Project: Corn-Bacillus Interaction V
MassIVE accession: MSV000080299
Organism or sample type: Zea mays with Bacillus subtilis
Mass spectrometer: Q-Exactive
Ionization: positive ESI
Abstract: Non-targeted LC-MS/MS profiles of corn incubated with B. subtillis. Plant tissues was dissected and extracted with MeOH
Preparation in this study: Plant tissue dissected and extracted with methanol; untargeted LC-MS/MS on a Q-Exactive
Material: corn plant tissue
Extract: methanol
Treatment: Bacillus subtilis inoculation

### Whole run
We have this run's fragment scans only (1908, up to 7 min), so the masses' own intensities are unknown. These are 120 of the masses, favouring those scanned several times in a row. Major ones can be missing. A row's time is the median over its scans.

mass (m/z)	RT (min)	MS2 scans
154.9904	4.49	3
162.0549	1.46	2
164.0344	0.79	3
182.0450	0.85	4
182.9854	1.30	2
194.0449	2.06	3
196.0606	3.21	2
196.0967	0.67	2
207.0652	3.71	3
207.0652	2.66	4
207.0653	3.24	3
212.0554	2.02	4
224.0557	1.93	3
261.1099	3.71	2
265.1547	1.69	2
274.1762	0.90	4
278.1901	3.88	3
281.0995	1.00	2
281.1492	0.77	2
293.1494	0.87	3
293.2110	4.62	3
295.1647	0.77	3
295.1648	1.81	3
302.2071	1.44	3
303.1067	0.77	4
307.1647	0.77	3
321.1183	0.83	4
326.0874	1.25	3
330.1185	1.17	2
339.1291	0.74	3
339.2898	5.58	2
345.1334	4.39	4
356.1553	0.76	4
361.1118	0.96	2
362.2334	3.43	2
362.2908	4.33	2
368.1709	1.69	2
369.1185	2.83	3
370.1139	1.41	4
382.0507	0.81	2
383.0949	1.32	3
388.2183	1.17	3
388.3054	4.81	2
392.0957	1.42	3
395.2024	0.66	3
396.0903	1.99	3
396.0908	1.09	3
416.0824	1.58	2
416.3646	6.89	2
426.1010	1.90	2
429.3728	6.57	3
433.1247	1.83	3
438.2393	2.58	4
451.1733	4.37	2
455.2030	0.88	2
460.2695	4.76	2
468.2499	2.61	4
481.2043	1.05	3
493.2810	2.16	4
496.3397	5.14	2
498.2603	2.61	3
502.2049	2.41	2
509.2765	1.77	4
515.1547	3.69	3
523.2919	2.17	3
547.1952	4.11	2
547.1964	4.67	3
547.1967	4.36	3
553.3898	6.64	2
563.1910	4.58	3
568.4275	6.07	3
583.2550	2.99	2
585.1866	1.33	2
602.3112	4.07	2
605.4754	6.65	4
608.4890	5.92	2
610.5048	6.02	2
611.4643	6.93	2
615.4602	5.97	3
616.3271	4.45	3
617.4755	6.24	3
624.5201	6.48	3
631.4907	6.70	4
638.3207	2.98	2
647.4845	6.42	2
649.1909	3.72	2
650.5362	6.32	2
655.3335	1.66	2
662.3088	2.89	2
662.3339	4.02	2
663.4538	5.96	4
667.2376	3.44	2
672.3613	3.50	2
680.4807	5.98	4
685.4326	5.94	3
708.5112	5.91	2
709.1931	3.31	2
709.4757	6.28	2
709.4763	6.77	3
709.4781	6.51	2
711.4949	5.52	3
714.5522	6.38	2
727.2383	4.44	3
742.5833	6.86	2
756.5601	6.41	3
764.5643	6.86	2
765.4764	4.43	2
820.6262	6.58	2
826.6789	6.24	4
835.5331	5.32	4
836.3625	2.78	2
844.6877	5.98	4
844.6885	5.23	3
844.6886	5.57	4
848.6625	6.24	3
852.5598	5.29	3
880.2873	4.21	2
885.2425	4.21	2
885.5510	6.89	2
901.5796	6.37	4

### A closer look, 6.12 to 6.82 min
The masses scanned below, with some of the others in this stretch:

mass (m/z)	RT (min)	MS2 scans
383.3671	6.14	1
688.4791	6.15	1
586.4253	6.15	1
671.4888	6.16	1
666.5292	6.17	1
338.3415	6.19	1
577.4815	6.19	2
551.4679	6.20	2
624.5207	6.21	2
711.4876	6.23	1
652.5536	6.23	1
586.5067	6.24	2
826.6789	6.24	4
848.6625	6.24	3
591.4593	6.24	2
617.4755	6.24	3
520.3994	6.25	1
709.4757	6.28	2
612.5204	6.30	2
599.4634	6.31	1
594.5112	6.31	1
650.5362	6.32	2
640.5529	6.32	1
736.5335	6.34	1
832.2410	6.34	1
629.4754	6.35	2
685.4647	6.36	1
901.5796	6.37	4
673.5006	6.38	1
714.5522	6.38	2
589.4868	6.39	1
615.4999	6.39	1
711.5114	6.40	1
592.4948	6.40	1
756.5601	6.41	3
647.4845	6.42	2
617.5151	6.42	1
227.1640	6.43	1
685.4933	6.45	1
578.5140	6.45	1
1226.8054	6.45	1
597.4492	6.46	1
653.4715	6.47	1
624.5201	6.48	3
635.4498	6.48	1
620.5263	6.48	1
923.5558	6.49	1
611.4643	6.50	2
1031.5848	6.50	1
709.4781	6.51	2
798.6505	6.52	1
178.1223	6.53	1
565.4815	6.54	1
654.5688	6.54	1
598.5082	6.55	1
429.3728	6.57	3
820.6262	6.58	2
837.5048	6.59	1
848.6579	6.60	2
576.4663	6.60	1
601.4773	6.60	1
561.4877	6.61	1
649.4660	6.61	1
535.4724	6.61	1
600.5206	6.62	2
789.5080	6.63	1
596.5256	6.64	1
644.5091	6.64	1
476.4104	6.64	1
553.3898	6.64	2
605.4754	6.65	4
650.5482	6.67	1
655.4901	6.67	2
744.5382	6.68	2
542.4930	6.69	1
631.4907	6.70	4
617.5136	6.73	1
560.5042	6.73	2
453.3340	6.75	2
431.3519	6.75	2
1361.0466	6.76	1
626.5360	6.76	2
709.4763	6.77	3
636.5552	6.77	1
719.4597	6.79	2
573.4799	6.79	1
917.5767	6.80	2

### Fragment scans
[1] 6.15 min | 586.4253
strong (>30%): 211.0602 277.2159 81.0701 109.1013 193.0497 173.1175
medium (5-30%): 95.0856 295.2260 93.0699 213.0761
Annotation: Fragments with one fitting formula: 173.1175 C9H17O3+, 109.1013 C8H13+, 95.0856 C7H11+, 93.0699 C7H9+, 81.0701 C6H9+. Candidate ion formulas, none certain: C32H61NO6P+ 0.08. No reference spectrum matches.

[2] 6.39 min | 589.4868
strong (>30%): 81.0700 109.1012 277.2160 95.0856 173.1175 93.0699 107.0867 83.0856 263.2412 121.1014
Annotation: Fragments with one fitting formula: 173.1175 C9H17O3+, 121.1014 C9H13+, 109.1012 C8H13+, 95.0856 C7H11+, 93.0699 C7H9+, 83.0856 C6H11+, 81.0700 C6H9+. No formula scored well. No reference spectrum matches.

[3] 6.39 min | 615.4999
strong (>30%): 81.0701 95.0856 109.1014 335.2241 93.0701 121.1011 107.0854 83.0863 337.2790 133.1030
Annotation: Ion formula probably C39H67O5+. A better scan would help confirm this.

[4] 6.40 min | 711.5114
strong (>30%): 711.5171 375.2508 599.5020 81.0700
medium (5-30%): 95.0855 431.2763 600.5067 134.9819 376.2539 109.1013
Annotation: Fragments with one fitting formula: 109.1013 C8H13+, 95.0855 C7H11+, 81.0700 C6H9+. No formula scored well. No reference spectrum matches.

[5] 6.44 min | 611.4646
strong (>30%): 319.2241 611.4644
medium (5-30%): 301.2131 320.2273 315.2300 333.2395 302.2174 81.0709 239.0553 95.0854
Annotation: Ion C37H64NaO5+, likely [M+Na]+ of C37H64O5; structure open. A better scan would help confirm this. Estimated probability 0.78.
Peak formulas, by exact mass:
  81.0709 C6H9+
  95.0854 C7H11+
  301.2131 C18H30NaO2+
  315.2300 C19H32NaO2+
  319.2241 C18H32NaO3+
  333.2395 C19H34NaO3+
  611.4644 precursor

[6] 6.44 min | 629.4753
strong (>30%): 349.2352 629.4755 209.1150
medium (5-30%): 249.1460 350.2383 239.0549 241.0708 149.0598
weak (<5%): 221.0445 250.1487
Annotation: Ion C37H66NaO6+, likely [M+Na]+ of C37H66O6; structure open. A better scan would help confirm this. Estimated probability 0.87.
Peak formulas, by exact mass:
  149.0598 C9H9O2+
  209.1150 C10H18NaO3+
  241.0708 C11H13O6+
  249.1460 C13H22NaO3+
  349.2352 C19H34NaO4+
  629.4755 precursor

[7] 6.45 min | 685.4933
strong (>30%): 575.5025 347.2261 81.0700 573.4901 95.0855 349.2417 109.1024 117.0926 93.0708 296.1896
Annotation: Fragments with one fitting formula: 95.0855 C7H11+, 93.0708 C7H9+, 81.0700 C6H9+. No formula scored well. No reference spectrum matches.

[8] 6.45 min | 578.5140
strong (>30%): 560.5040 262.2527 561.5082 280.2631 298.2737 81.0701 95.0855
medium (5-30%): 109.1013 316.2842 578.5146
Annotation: Ion C36H68NO4+, likely [M+H]+ of C36H67NO4; structure open. Estimated probability 0.96.
Peak formulas, by exact mass:
  81.0701 C6H9+
  95.0855 C7H11+
  109.1013 C8H13+
  262.2527 C18H32N+
  280.2631 C18H34NO+
  298.2737 C18H36NO2+
  316.2842 C18H38NO3+
  560.5040 C36H66NO3+
  578.5146 precursor

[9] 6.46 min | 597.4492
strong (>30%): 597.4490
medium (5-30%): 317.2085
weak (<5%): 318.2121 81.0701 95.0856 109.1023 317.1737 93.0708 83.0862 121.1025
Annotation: Ion formula probably C36H62NaO5+. Estimated probability 0.51.
Peak formulas, by exact mass:
  81.0701 C6H9+
  83.0862 C6H11+
  93.0708 C7H9+
  95.0856 C7H11+
  317.2085 C18H30NaO3+
  597.4490 precursor
Candidates for C36H62O5 [M+Na]+, with the chance of each:
  CCCCCC=CCC=CCCCCCCCC(=O)OOOC(=O)CCCCCCCC=CCC=CCCCCC 0.18
  CCC=CCC=CCC(O)CCCCCCCCC(=O)OC(CC=CCC=CCC)CCCCCCCCC(=O)O 0.05
  not listed 0.77

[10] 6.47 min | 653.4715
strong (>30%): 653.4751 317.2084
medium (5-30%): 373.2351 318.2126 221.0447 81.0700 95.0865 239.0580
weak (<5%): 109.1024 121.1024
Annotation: Ion C39H66NaO6+, likely [M+Na]+ of C39H66O6; structure open. Estimated probability 0.73.
Peak formulas, by exact mass:
  81.0700 C6H9+
  95.0865 C7H11+
  221.0447 C11H9O5+
  317.2084 C18H30NaO3+
  373.2351 C21H34NaO4+
  653.4751 precursor

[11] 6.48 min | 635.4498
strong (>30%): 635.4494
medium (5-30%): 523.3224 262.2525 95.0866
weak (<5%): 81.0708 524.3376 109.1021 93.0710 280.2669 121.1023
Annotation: Ion formula probably C35H64NaO8+. A better scan would help confirm this.

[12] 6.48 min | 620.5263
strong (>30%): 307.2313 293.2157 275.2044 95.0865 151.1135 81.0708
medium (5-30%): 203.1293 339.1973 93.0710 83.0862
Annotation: Ion formula probably C38H70NO5+.

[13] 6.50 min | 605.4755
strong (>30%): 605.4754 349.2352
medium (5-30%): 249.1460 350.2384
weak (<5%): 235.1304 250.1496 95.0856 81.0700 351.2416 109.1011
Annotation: Ion formula probably C35H66NaO6+. Estimated probability 0.62.
Peak formulas, by exact mass:
  235.1304 C12H20NaO3+
  249.1460 C13H22NaO3+
  349.2352 C19H34NaO4+
  605.4754 precursor

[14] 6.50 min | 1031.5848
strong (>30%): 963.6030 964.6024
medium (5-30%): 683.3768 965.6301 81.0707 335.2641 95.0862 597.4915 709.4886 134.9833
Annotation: Ion formula probably C52H91N2O14S2+. This spectrum alone may not be enough to confirm it. Estimated probability 0.60.
Peak formulas, by exact mass:
  81.0707 C6H9+
  95.0862 C7H11+
  335.2641 C21H37NS+•
  597.4915 C36H69O4S+
  964.6024 C52H88N2O12S+•
  965.6301 C52H89N2O14+

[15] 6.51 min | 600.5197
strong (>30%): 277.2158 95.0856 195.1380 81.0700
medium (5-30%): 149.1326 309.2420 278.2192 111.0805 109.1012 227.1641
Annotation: Ion C35H70NO6+, likely [M+NH4]+ of C35H66O6; structure open. Estimated probability 0.89.
Peak formulas, by exact mass:
  81.0700 C6H9+
  95.0856 C7H11+
  109.1012 C8H13+
  111.0805 C7H11O+
  149.1326 C11H17+
  195.1380 C12H19O2+
  227.1641 C13H23O3+
  277.2158 C18H29O2+
  309.2420 C19H33O3+

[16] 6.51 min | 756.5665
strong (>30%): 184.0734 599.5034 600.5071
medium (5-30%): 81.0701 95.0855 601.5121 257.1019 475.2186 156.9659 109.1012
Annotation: Fragments with one fitting formula: 109.1012 C8H13+, 95.0855 C7H11+, 81.0701 C6H9+. No formula scored well. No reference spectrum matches.

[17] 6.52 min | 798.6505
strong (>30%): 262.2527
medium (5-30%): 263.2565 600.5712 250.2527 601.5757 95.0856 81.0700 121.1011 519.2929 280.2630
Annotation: Tentatively the lipid HexCer 40:2;O3 (C46H87NO9, [M+H]+). Estimated probability 0.51.
Peak formulas, by exact mass:
  81.0700 C6H9+
  95.0856 C7H11+
  121.1011 C9H13+
  250.2527 C17H32N+
  262.2527 C18H32N+
  280.2630 C18H34NO+
  600.5712 C40H74NO2+
  601.5757 C37H77O5+

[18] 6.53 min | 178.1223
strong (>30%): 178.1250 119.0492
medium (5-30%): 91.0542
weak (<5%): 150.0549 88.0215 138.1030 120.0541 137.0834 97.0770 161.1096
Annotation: Neutral losses: C3H9N to 119.0492. Candidate ion formulas, none certain: C11H16NO+ 0.57. Top candidate: [M+H]+ of C11H15NO. Assuming C11H16NO+: fragments: 119.0492 C8H7O+, 91.0542 C7H7+. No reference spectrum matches.

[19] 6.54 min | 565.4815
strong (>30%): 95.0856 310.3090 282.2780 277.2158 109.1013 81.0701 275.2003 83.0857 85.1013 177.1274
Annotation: Fragments with one fitting formula: 109.1013 C8H13+, 95.0856 C7H11+, 85.1013 C6H13+, 83.0857 C6H11+, 81.0701 C6H9+. No formula scored well. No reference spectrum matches.

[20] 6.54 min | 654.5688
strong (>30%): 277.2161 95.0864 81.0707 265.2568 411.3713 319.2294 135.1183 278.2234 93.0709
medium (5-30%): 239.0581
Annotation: Ion formula probably C39H76NO6+. A better scan would help confirm this. Estimated probability 0.59.
Peak formulas, by exact mass:
  81.0707 C6H9+
  93.0709 C7H9+
  95.0864 C7H11+
  277.2161 C18H29O2+
  278.2234 C18H30O2+•

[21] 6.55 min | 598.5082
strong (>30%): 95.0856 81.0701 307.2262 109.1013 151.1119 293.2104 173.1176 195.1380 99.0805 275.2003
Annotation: Fragments with one fitting formula: 173.1176 C9H17O3+, 151.1119 C10H15O+, 109.1013 C8H13+, 95.0856 C7H11+, 81.0701 C6H9+. No formula scored well. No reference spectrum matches.

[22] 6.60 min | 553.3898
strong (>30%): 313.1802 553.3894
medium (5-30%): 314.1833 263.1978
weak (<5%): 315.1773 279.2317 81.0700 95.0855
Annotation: Ion C30H58NaO5S+, likely [M+Na]+ of C30H58O5S; structure open. Estimated probability 0.71.
Peak formulas, by exact mass:
  263.1978 C15H28NaO2+
  313.1802 C15H30NaO3S+
  553.3894 precursor
Candidates for C30H58O5S [M+Na]+, with the chance of each:
  Didodecyl 3,3'-sulphinylbispropionate, CCCCCCCCCCCCOC(=O)CC[S+]([O-])CCC(=O)OCCCCCCCCCCCC 0.37
  not listed 0.63

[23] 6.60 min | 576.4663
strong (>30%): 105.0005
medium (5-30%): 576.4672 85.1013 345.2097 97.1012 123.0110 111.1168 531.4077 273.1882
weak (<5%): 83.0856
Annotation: Ion C32H66NO5S+, likely [M+NH4]+ of C32H62O5S; structure open. Estimated probability 0.81. Likely class: Carboxylic acids and derivatives.
Peak formulas, by exact mass:
  83.0856 C6H11+
  85.1013 C6H13+
  97.1012 C7H13+
  105.0005 C3H5O2S+
  111.1168 C8H15+
  123.0110 C3H7O3S+
  273.1882 C15H29O2S+
  531.4077 C30H59O5S+
  576.4672 precursor
Candidates for C32H62O5S [M+NH4]+, with the chance of each:
  CCCCCCCCCCCCCCOC(=O)CCS(=O)CCC(=O)OCCCCCCCCCCCC (in silico) 0.19
  not listed 0.81

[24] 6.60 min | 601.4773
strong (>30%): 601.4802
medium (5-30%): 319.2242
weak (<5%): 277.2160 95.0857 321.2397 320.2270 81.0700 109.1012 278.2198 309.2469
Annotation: Ion formula probably C36H66NaO5+. A better scan would help confirm this. Estimated probability 0.66.
Peak formulas, by exact mass:
  81.0700 C6H9+
  95.0857 C7H11+
  109.1012 C8H13+
  277.2160 C18H29O2+
  319.2242 C18H32NaO3+
  321.2397 C18H34NaO3+
  601.4802 precursor

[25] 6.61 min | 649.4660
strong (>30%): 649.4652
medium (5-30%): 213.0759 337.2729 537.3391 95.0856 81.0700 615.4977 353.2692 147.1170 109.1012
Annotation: Ion C36H66NaO8+, likely [M+Na]+ of C36H66O8; structure open. Another ion of the same compound would help confirm this. Estimated probability 0.71.
Peak formulas, by exact mass:
  81.0700 C6H9+
  95.0856 C7H11+
  109.1012 C8H13+
  147.1170 C11H15+
  213.0759 C10H13O5+
  353.2692 C21H37O4+
  537.3391 C28H50NaO8+
  649.4652 precursor

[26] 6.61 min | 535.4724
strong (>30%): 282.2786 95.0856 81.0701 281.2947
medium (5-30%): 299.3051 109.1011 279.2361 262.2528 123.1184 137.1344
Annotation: The ion is C34H63O4+. A better scan would help confirm this. Some main peaks are unassigned, so the spectrum may be mixed.

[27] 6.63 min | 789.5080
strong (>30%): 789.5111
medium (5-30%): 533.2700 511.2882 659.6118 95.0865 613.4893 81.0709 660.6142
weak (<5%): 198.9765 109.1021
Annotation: Ion formula probably C43H74NaO11+. Estimated probability 0.51.
Peak formulas, by exact mass:
  81.0709 C6H9+
  95.0865 C7H11+
  109.1021 C8H13+
  533.2700 C27H42NaO9+
  789.5111 precursor

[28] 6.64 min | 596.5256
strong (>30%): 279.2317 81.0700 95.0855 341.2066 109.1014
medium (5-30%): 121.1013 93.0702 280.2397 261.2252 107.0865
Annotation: Ion C36H70NO5+, likely [M+NH4]+ of C36H66O5; structure open. Estimated probability 0.75.
Peak formulas, by exact mass:
  81.0700 C6H9+
  93.0702 C7H9+
  95.0855 C7H11+
  107.0865 C8H11+
  109.1014 C8H13+
  121.1013 C9H13+
  279.2317 C18H31O2+

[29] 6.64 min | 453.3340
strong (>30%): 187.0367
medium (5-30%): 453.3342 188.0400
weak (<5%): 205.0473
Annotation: Ion formula probably C28H46NaO3+. Estimated probability 0.58.
Peak formulas, by exact mass:
  187.0367 C9H8NaO3+
  453.3342 precursor
Candidates for C28H46O3 [M+Na]+, with the chance of each:
  Cc1c(O)cc2c(c1C=O)OC(C)(CCCC(C)CCCC(C)CCCC(C)C)CC2 0.11
  Cc1cc(O)c(C=O)c2c1OC(C)(CCCC(C)CCCC(C)CCCC(C)C)CC2 0.10
  CC(=O)c1c(O)ccc2c1OC(C)(CCCC(C)CCCC(C)CCCC(C)C)CC2 0.06
  CC(=O)c1cc2c(cc1O)OC(C)(CCCC(C)CCCC(C)CCCC(C)C)CC2 0.04
  not listed 0.69

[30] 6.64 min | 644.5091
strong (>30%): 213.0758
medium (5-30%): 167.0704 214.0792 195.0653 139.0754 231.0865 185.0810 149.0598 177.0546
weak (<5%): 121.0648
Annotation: Elutes with scan 25, and together they fit one molecule, C36H66O8, as [M+Na]+ there and [M+NH4]+ here. The ion is then C36H70NO8+.
Peak formulas, by exact mass:
  121.0648 C8H9O+
  139.0754 C8H11O2+
  149.0598 C9H9O2+
  167.0704 C9H11O3+
  177.0546 C10H9O3+
  185.0810 C9H13O4+
  195.0653 C10H11O4+
  213.0758 C10H13O5+
  231.0865 C10H15O6+

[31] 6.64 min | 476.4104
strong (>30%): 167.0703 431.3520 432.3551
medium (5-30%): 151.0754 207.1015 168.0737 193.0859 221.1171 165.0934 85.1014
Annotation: Ion formula probably C30H54NO3+. This spectrum alone may not be enough to confirm it. Estimated probability 0.77.
Peak formulas, by exact mass:
  85.1014 C6H13+
  151.0754 C9H11O2+
  167.0703 C9H11O3+
  193.0859 C11H13O3+
  207.1015 C12H15O3+
  221.1171 C13H17O3+
  431.3520 C28H47O3+

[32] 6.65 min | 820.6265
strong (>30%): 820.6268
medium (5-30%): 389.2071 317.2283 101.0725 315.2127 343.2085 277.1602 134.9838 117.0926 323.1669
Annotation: Ion formula probably C48H87NO7P+. A better scan would help confirm this. Estimated probability 0.72.
Peak formulas, by exact mass:
  134.9838 C3H4O4P+
  277.1602 C20H21O+
  323.1669 C24H21N+•
  389.2071 C19H34O6P+
  820.6268 precursor

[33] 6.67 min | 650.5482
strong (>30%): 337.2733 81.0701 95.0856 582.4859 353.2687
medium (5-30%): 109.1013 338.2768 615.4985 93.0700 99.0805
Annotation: Neutral losses: C5H8 to 582.4859. Fragments with one fitting formula: 109.1013 C8H13+, 99.0805 C6H11O+, 95.0856 C7H11+, 93.0700 C7H9+, 81.0701 C6H9+. Candidate ion formulas, none certain: C38H72N3O5+ 0.11. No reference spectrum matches.

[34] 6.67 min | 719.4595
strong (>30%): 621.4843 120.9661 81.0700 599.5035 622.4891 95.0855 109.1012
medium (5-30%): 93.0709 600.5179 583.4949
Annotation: Tentatively the lipid PA 36:4 (C39H69O8P, [M+Na]+). Another ion of the same compound would help confirm this. Estimated probability 0.66.
Peak formulas, by exact mass:
  81.0700 C6H9+
  93.0709 C7H9+
  95.0855 C7H11+
  109.1012 C8H13+
  599.5035 C37H68NaO4+
  621.4843 C39H66NaO4+

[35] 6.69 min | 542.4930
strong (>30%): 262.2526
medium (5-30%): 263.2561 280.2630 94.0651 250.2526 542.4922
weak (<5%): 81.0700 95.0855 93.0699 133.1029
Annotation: Tentatively the lipid Cer 36:4;O2 (C36H65NO3, [M+H-H2O]+). Estimated probability 0.62.
Peak formulas, by exact mass:
  81.0700 C6H9+
  93.0699 C7H9+
  94.0651 C6H8N+
  95.0855 C7H11+
  250.2526 C17H32N+
  262.2526 C18H32N+
  280.2630 C18H34NO+
  542.4922 precursor

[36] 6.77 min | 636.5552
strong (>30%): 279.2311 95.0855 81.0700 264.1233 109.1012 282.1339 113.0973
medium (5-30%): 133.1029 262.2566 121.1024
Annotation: Ion formula probably C39H74NO5+.

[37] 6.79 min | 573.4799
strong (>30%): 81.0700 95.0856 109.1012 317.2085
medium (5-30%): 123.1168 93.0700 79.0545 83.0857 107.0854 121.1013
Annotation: Fragments with one fitting formula: 123.1168 C9H15+, 121.1013 C9H13+, 109.1012 C8H13+, 107.0854 C8H11+, 95.0856 C7H11+, 93.0700 C7H9+, 83.0857 C6H11+, 81.0700 C6H9+, 79.0545 C6H7+. Candidate ion formulas, none certain: C37H66O2P+ 0.86. Top candidate: [M+H]+ of C37H65O2P. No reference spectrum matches.

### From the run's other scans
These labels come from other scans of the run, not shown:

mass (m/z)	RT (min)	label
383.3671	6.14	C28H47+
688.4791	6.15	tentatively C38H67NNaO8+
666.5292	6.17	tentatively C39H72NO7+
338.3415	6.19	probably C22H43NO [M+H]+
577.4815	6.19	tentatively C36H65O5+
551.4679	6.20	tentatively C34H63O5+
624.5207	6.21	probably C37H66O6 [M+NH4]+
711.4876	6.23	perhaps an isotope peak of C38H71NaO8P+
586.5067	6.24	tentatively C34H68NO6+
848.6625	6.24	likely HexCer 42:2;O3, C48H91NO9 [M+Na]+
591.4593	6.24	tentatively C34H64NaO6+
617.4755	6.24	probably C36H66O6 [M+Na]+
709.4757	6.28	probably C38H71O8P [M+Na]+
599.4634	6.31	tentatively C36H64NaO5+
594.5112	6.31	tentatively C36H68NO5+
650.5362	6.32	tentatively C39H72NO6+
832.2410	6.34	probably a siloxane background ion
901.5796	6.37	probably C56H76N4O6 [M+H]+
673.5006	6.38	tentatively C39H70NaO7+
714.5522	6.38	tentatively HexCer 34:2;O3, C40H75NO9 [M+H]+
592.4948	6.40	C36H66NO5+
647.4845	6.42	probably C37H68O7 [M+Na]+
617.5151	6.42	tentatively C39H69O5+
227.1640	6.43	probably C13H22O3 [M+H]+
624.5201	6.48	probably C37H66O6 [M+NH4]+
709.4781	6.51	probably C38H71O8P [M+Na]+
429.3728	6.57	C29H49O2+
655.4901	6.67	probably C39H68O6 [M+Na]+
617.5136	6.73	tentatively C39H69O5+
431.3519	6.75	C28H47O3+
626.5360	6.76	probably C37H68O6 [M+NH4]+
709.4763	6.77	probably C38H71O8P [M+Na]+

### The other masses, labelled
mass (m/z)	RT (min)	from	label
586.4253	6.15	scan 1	unlabelled
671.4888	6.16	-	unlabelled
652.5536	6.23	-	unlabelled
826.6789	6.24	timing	probably [M+H]+ of the molecule that gives 848.6625 (likely HexCer 42:2;O3)
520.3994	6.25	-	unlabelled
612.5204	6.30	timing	probably [M+NH4]+ of the molecule that gives 617.4755 (C36H66O6)
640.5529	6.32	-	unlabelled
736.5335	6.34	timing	probably [M+Na]+ of the molecule that gives 714.5522 (tentatively HexCer 34:2;O3)
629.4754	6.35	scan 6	probably C37H66O6 [M+Na]+
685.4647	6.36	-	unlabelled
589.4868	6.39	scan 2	unlabelled
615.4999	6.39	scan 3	tentatively C39H67O5+
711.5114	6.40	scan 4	unlabelled
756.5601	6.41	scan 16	unlabelled
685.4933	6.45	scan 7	unlabelled
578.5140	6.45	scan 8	probably C36H67NO4 [M+H]+
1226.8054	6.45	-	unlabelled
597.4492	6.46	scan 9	tentatively C36H62NaO5+
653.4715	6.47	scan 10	probably C39H66O6 [M+Na]+
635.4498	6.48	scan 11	tentatively C35H64NaO8+
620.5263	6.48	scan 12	tentatively C38H70NO5+
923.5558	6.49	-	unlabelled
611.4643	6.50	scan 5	probably C37H64O5 [M+Na]+
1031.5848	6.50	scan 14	tentatively C52H91N2O14S2+
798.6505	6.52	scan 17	tentatively HexCer 40:2;O3, C46H87NO9 [M+H]+
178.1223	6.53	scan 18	unlabelled
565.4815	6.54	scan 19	unlabelled
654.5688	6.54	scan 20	tentatively C39H76NO6+
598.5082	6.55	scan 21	unlabelled
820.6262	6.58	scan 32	tentatively C48H87NO7P+
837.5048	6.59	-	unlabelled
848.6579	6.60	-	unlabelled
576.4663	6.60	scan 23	probably C32H62O5S [M+NH4]+
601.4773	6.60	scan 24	tentatively C36H66NaO5+
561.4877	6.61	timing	probably [M+H-H2O]+ of the molecule that gives 596.5256 (C36H66O5)
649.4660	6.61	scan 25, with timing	probably [M+Na]+ of the molecule that gives 644.5091 (C36H66O8)
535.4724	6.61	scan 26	probably C34H63O4+ (the spectrum may be mixed)
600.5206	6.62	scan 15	probably C35H66O6 [M+NH4]+
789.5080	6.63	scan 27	tentatively C43H74NaO11+
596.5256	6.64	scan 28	probably C36H66O5 [M+NH4]+
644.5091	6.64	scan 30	probably C36H66O8 [M+NH4]+
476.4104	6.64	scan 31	tentatively C30H54NO3+
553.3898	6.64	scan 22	probably C30H58O5S [M+Na]+
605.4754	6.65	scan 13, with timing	probably [M+Na]+ of the molecule that gives 600.5206 (C35H66O6)
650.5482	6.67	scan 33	unlabelled
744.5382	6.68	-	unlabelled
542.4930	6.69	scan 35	tentatively Cer 36:4;O2, C36H65NO3 [M+H-H2O]+
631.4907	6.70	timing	probably [M+Na]+ of the molecule that gives 626.5360 (C37H68O6)
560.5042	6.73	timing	probably [M+H]+ of the molecule that gives 542.4930 (tentatively Cer 36:4;O2)
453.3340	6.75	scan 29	tentatively C28H46NaO3+
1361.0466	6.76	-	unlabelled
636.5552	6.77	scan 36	tentatively C39H74NO5+
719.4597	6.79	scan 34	tentatively PA 36:4, C39H69O8P [M+Na]+
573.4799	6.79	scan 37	unlabelled
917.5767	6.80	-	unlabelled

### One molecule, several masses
- At 6.24 min, 2 masses probably come from one molecule, likely HexCer 42:2;O3 (C48H91NO9): 848.6625 [M+Na]+ and 826.6789 [M+H]+.
- At 6.24 min, 2 masses probably come from one molecule, C36H66O6: 617.4755 [M+Na]+ and 612.5204 [M+NH4]+.
- At 6.38 min, 2 masses probably come from one molecule, tentatively HexCer 34:2;O3 (C40H75NO9): 714.5522 [M+H]+ and 736.5335 [M+Na]+.
- At 6.62 min, 2 masses probably come from one molecule, C35H66O6: 600.5206 [M+NH4]+ and 605.4754 [M+Na]+.
- At 6.64 min, 2 masses probably come from one molecule, C36H66O5: 596.5256 [M+NH4]+ and 561.4877 [M+H-H2O]+.
- At 6.64 min, 2 masses probably come from one molecule, C36H66O8: 644.5091 [M+NH4]+ and 649.4660 [M+Na]+.
- At 6.69 min, 2 masses probably come from one molecule, tentatively Cer 36:4;O2 (C36H65NO3): 542.4930 [M+H-H2O]+ and 560.5042 [M+H]+.
- At 6.76 min, 2 masses probably come from one molecule, C37H68O6: 626.5360 [M+NH4]+ and 631.4907 [M+Na]+.